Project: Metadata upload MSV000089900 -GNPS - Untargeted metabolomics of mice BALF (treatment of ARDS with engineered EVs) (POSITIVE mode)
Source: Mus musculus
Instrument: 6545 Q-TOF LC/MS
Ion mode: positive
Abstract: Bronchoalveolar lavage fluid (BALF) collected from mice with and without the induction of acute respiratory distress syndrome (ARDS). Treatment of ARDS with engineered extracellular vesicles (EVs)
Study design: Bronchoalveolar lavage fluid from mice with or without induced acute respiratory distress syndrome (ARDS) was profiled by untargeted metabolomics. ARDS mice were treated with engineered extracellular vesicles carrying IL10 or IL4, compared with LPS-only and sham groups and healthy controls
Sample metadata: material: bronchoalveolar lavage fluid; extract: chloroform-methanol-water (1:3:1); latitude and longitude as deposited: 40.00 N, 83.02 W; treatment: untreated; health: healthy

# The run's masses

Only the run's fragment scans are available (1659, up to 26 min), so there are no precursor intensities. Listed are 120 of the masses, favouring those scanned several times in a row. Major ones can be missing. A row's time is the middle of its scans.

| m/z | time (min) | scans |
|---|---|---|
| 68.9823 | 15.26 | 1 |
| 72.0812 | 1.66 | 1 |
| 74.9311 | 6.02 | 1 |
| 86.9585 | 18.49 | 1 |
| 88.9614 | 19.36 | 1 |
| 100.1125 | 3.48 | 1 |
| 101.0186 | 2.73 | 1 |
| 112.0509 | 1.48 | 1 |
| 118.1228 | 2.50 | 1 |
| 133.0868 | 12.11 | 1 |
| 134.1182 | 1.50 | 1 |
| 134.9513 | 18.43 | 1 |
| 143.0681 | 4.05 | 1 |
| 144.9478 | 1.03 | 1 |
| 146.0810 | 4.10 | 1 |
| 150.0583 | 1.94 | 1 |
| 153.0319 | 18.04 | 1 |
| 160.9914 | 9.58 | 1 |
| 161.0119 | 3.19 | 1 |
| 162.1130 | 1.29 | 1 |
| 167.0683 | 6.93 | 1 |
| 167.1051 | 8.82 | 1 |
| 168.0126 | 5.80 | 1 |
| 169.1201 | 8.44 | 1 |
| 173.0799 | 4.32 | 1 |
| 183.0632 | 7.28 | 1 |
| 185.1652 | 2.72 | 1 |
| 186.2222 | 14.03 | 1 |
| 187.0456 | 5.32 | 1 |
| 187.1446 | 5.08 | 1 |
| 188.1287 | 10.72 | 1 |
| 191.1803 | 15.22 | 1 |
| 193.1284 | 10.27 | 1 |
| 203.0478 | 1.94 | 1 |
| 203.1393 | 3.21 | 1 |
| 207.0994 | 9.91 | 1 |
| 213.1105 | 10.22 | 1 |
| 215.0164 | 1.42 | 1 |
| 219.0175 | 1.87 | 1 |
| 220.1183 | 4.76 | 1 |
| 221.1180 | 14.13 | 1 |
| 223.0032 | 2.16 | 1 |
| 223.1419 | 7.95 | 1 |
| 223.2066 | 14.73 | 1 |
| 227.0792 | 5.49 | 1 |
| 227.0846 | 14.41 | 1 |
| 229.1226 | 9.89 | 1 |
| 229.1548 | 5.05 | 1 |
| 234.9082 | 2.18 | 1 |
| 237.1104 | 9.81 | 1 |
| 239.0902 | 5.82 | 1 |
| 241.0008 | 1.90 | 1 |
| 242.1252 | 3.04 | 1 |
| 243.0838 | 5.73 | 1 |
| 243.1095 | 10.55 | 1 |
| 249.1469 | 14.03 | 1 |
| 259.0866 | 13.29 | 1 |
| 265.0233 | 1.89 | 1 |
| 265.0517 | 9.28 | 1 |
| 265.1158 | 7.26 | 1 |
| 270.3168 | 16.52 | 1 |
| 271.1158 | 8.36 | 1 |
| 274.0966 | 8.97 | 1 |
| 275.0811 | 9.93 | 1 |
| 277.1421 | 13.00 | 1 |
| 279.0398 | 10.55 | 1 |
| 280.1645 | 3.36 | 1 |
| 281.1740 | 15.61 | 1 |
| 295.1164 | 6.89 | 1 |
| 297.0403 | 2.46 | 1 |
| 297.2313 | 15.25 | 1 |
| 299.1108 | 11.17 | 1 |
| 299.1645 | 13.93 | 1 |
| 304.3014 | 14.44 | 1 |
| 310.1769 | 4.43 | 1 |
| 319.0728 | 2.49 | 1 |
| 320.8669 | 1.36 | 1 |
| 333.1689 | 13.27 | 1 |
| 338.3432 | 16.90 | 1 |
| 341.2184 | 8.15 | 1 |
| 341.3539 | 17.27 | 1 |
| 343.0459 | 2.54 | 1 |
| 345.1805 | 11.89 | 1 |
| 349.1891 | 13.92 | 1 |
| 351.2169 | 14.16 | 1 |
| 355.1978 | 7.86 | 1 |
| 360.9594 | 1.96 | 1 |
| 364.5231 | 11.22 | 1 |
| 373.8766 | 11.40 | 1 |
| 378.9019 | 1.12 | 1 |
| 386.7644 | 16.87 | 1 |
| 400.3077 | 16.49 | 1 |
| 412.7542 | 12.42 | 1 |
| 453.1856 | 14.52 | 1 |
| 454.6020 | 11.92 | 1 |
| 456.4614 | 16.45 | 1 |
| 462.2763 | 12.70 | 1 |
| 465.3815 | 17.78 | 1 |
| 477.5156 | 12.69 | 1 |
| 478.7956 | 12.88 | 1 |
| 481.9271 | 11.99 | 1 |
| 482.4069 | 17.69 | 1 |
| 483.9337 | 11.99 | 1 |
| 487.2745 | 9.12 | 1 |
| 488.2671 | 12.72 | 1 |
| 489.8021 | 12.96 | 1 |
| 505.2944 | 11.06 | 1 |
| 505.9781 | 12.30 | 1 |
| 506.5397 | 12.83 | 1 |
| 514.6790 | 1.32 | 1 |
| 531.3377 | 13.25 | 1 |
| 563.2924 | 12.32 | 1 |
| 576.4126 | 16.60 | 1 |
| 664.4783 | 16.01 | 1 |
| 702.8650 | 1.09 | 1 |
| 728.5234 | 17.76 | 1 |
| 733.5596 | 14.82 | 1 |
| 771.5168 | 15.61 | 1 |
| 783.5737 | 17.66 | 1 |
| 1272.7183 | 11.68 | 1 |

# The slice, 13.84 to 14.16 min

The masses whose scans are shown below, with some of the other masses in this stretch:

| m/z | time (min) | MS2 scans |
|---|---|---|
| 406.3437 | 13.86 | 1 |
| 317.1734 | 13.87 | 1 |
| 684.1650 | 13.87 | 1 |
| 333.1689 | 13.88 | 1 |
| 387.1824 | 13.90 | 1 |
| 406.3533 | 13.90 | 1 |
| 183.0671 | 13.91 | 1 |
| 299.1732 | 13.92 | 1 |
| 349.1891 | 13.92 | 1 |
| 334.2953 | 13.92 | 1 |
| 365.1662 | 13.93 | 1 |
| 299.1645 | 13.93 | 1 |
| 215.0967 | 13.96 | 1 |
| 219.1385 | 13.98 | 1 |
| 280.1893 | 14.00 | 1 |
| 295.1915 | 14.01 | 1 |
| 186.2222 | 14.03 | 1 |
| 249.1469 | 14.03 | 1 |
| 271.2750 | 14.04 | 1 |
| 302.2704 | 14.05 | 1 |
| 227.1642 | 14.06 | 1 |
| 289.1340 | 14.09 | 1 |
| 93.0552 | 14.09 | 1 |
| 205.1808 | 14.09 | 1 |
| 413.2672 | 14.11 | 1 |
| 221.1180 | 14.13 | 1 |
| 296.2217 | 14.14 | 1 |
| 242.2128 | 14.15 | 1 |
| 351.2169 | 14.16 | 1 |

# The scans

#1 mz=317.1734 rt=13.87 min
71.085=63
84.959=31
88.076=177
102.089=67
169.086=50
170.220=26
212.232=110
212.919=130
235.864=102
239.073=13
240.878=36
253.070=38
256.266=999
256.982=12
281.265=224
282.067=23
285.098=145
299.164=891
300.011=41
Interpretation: Tentative composition C17H26NaO4+. Another ion of the same compound would help confirm this. Some main peaks are unassigned, so the spectrum may be mixed.

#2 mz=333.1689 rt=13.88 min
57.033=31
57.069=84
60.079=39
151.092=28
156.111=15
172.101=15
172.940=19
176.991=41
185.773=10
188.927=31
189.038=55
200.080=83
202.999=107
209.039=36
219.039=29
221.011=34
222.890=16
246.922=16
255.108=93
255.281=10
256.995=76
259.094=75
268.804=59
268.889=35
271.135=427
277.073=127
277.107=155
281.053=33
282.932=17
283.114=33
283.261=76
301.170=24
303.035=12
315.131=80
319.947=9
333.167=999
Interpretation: Mass differences fit C4H8 to 277.107.

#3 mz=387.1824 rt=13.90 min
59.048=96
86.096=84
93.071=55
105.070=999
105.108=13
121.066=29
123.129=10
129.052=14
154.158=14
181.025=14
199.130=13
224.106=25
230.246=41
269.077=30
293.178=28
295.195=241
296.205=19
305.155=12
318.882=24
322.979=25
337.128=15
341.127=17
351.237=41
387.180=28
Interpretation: Tentative composition C22H27O6+. A better scan would help confirm this. (p = 0.79).
Peak assignments:
387.180 = precursor
105.070 = C8H9+
93.071 = C7H9+
59.048 = C3H7O+
Structure candidates for C22H26O6 [M+H]+, most likely first:
Cc1ccc(C2OC3COC(c4ccc(C)cc4)OC3C(C(O)CO)O2)cc1, p=31%
Cc1cccc(C2OC3COC(c4cccc(C)c4)OC3C(C(O)CO)O2)c1, p=12%
not listed, p=57%

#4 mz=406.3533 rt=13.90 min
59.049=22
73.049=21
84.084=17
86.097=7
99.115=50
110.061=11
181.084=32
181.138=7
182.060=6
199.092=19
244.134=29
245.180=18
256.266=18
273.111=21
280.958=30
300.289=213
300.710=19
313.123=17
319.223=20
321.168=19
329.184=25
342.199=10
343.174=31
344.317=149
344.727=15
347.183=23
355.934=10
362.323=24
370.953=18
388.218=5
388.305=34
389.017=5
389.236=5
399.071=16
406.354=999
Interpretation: Tentative composition C22H48NO5+. (p = 0.78).
Peak assignments:
406.354 = precursor
344.317 = C20H42NO3+ (loss of C2H6O2)
300.289 = C18H38NO2+ (loss of C4H10O3)
110.061 = C6H8NO+
59.049 = C3H7O+

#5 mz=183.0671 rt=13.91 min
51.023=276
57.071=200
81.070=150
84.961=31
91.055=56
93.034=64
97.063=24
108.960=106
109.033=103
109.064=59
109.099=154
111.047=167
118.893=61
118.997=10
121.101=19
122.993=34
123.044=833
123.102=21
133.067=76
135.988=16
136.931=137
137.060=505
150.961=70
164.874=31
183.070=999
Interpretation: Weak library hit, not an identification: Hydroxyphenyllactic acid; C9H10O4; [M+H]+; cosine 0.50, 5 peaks. Mass differences fit CH2O2 to 137.060, C5H8O4 to 51.023.

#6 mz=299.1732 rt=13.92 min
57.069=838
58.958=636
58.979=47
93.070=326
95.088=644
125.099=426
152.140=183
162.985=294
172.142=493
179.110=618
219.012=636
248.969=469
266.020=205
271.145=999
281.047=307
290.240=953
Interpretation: No annotation.

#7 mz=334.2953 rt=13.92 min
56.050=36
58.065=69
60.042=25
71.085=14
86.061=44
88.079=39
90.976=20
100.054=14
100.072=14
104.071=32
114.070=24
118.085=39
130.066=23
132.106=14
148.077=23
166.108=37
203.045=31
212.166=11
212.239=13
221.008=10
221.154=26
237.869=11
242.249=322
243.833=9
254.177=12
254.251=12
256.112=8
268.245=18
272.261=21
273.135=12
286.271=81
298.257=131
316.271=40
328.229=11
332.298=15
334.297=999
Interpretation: Ion C18H40NO4+, likely [M+H]+ of C18H39NO4; structure open. A better scan would help confirm this. (p = 0.88).
Peak assignments:
334.297 = precursor
242.249 = C15H32NO+ (loss of C3H8O3)
166.108 = C6H16NO4+ (loss of C12H24)
104.071 = C4H10NO2+
86.061 = C4H8NO+
71.085 = C5H11+
58.065 = C3H8N+
56.050 = C3H6N+
Structure candidates for C18H39NO4 [M+H]+, most likely first:
CCCCCCCCCCCC[N+]([O-])(CCO)CCOCCO (in silico), p=11%
3-[2,3-dihydroxypropyl(dodecyl)amino]propane-1,2-diol, CCCCCCCCCCCCN(CC(O)CO)CC(O)CO, p=10%
not listed, p=79%

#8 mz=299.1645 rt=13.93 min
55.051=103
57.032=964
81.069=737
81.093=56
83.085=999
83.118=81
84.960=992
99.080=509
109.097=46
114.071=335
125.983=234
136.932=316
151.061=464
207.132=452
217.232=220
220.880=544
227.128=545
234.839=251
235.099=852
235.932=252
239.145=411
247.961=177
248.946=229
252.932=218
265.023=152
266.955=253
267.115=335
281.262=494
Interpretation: Tentative composition C19H23O3+. Some main peaks are unassigned, so the spectrum may be mixed.

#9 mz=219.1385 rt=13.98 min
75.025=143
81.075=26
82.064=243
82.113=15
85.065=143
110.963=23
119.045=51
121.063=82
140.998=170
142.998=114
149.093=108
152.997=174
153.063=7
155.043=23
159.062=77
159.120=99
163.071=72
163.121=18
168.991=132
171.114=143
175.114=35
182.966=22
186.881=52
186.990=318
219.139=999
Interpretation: Ion formula C14H19O2+; adduct and structure open. A better scan would help confirm this. Some main peaks are unassigned, so the spectrum may be mixed.

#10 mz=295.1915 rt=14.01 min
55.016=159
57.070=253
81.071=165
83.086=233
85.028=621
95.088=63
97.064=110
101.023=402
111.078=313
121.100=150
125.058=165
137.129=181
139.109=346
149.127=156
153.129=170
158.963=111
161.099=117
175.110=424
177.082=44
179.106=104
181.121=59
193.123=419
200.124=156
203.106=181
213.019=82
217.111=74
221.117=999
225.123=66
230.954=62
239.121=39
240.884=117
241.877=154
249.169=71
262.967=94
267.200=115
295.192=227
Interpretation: Ion C17H27O4+, likely [M+H]+ of C17H26O4; structure open. (p = 0.81).
Peak assignments:
295.192 = precursor
221.117 = C13H17O3+ (loss of C4H10O)
193.123 = C12H17O2+ (loss of C5H10O2)
181.121 = C11H17O2+ (loss of C6H10O2)
179.106 = C11H15O2+ (loss of C6H12O2)
175.110 = C12H15O+ (loss of C5H12O3)
153.129 = C10H17O+ (loss of C7H10O3)
125.058 = C7H9O2+ (loss of C10H18O2)
101.023 = C4H5O3+ (loss of C13H22O)
97.064 = C6H9O+ (loss of C11H18O3)
85.028 = C4H5O2+
83.086 = C6H11+
57.070 = C4H9+

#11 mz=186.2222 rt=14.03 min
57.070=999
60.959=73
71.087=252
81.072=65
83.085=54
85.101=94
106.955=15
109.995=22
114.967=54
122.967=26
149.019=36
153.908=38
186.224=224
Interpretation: Ion formula C12H28N+; adduct and structure open. A better scan would help confirm this. (p = 0.98).
Peak assignments:
85.101 = C6H13+ (loss of C6H15N)
83.085 = C6H11+
57.070 = C4H9+ (loss of C8H19N)

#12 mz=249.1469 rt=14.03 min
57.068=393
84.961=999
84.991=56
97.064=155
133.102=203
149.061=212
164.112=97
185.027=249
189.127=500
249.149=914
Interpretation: Ion formula C13H22NaO3+; adduct and structure open. Another ion of the same compound would help confirm this.

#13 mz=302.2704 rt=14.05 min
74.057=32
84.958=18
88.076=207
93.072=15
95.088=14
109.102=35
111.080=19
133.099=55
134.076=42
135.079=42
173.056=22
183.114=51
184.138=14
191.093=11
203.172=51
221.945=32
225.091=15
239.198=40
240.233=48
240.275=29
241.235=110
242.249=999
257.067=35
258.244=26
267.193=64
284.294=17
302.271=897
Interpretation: Ion C17H36NO3+, likely [M+H]+ of C17H35NO3; structure open. A better scan would help confirm this. (p = 0.79).
Peak assignments:
302.271 = precursor
242.249 = C15H32NO+ (loss of C2H4O2)
240.233 = C15H30NO+ (loss of C2H6O2)
135.079 = C9H11O+
88.076 = C4H10NO+

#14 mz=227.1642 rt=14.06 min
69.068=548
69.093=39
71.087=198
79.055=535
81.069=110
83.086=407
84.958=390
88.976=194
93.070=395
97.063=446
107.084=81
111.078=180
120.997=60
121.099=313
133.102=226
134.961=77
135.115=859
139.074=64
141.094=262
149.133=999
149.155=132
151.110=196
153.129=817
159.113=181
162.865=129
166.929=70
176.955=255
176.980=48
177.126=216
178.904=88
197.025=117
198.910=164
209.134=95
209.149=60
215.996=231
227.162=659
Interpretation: Ion formula C13H23O3+; adduct and structure open. A better scan would help confirm this. Some main peaks are unassigned, so the spectrum may be mixed.

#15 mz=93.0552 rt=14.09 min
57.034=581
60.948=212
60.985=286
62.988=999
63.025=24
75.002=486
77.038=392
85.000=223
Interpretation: Ion C3H9O3+, likely [M+H]+ of C3H8O3; structure open. Some main peaks are unassigned, so the spectrum may be mixed.

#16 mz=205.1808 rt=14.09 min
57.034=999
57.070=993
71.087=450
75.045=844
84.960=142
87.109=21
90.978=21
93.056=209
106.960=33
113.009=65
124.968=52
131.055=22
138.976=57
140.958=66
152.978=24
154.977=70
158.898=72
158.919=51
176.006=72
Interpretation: Ranked ion formulas (unconfirmed): C11H25O3+ 0.59. If right, neutral C11H24O3, [M+H]+. If C11H25O3+: fragment formulas: 75.045 C3H7O2+, 57.070 C4H9+, 57.034 C3H5O+.

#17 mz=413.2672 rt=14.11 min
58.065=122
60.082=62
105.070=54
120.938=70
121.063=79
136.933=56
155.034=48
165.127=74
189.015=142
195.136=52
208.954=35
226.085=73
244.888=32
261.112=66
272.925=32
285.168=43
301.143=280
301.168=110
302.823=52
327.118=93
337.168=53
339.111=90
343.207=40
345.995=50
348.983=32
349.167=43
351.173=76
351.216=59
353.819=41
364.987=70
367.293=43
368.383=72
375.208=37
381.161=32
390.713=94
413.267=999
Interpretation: Tentative composition C24H38NaO4+.

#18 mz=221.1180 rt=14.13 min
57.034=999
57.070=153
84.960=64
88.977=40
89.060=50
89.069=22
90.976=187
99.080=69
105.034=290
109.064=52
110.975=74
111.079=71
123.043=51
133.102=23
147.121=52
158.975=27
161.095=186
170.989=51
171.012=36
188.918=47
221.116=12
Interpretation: Tentative composition C13H17O3+. (p = 0.87).
Peak assignments:
221.116 = precursor
161.095 = C11H13O+ (loss of C2H4O2)
123.043 = C7H7O2+ (loss of C6H10O)
109.064 = C7H9O+ (loss of C6H8O2)
105.034 = C7H5O+ (loss of C6H12O2)
99.080 = C6H11O+ (loss of C7H6O2)
57.070 = C4H9+ (loss of C9H8O3)
57.034 = C3H5O+ (loss of C10H12O2)

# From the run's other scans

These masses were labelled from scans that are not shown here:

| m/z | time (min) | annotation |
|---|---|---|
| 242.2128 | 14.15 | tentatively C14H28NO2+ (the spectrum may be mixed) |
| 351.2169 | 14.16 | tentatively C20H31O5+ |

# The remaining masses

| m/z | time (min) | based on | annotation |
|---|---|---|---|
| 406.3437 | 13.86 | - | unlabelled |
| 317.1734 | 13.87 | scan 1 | tentatively C17H26NaO4+ (the spectrum may be mixed) |
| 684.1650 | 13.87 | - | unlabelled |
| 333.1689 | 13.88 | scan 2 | unlabelled |
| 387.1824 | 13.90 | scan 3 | tentatively C22H27O6+ |
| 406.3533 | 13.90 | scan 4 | tentatively C22H48NO5+ |
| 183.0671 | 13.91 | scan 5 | unlabelled |
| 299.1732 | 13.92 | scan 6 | unlabelled |
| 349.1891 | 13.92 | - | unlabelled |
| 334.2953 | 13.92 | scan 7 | probably C18H39NO4 [M+H]+ |
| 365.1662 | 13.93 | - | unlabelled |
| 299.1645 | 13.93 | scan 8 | tentatively C19H23O3+ (the spectrum may be mixed) |
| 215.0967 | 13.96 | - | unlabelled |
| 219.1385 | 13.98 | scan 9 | probably C14H19O2+ (the spectrum may be mixed) |
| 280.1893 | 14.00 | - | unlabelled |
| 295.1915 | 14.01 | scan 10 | probably C17H26O4 [M+H]+ |
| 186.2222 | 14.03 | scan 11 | probably C12H28N+ |
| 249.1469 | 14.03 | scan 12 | probably C13H22NaO3+ |
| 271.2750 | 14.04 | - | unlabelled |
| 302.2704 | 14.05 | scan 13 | probably C17H35NO3 [M+H]+ |
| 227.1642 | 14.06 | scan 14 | probably C13H23O3+ (the spectrum may be mixed) |
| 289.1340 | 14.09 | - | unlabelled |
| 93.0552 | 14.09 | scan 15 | probably C3H8O3 [M+H]+ (the spectrum may be mixed) |
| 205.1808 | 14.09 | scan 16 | unlabelled |
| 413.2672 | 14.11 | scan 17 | tentatively C24H38NaO4+ |
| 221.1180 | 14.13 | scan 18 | tentatively C13H17O3+ |
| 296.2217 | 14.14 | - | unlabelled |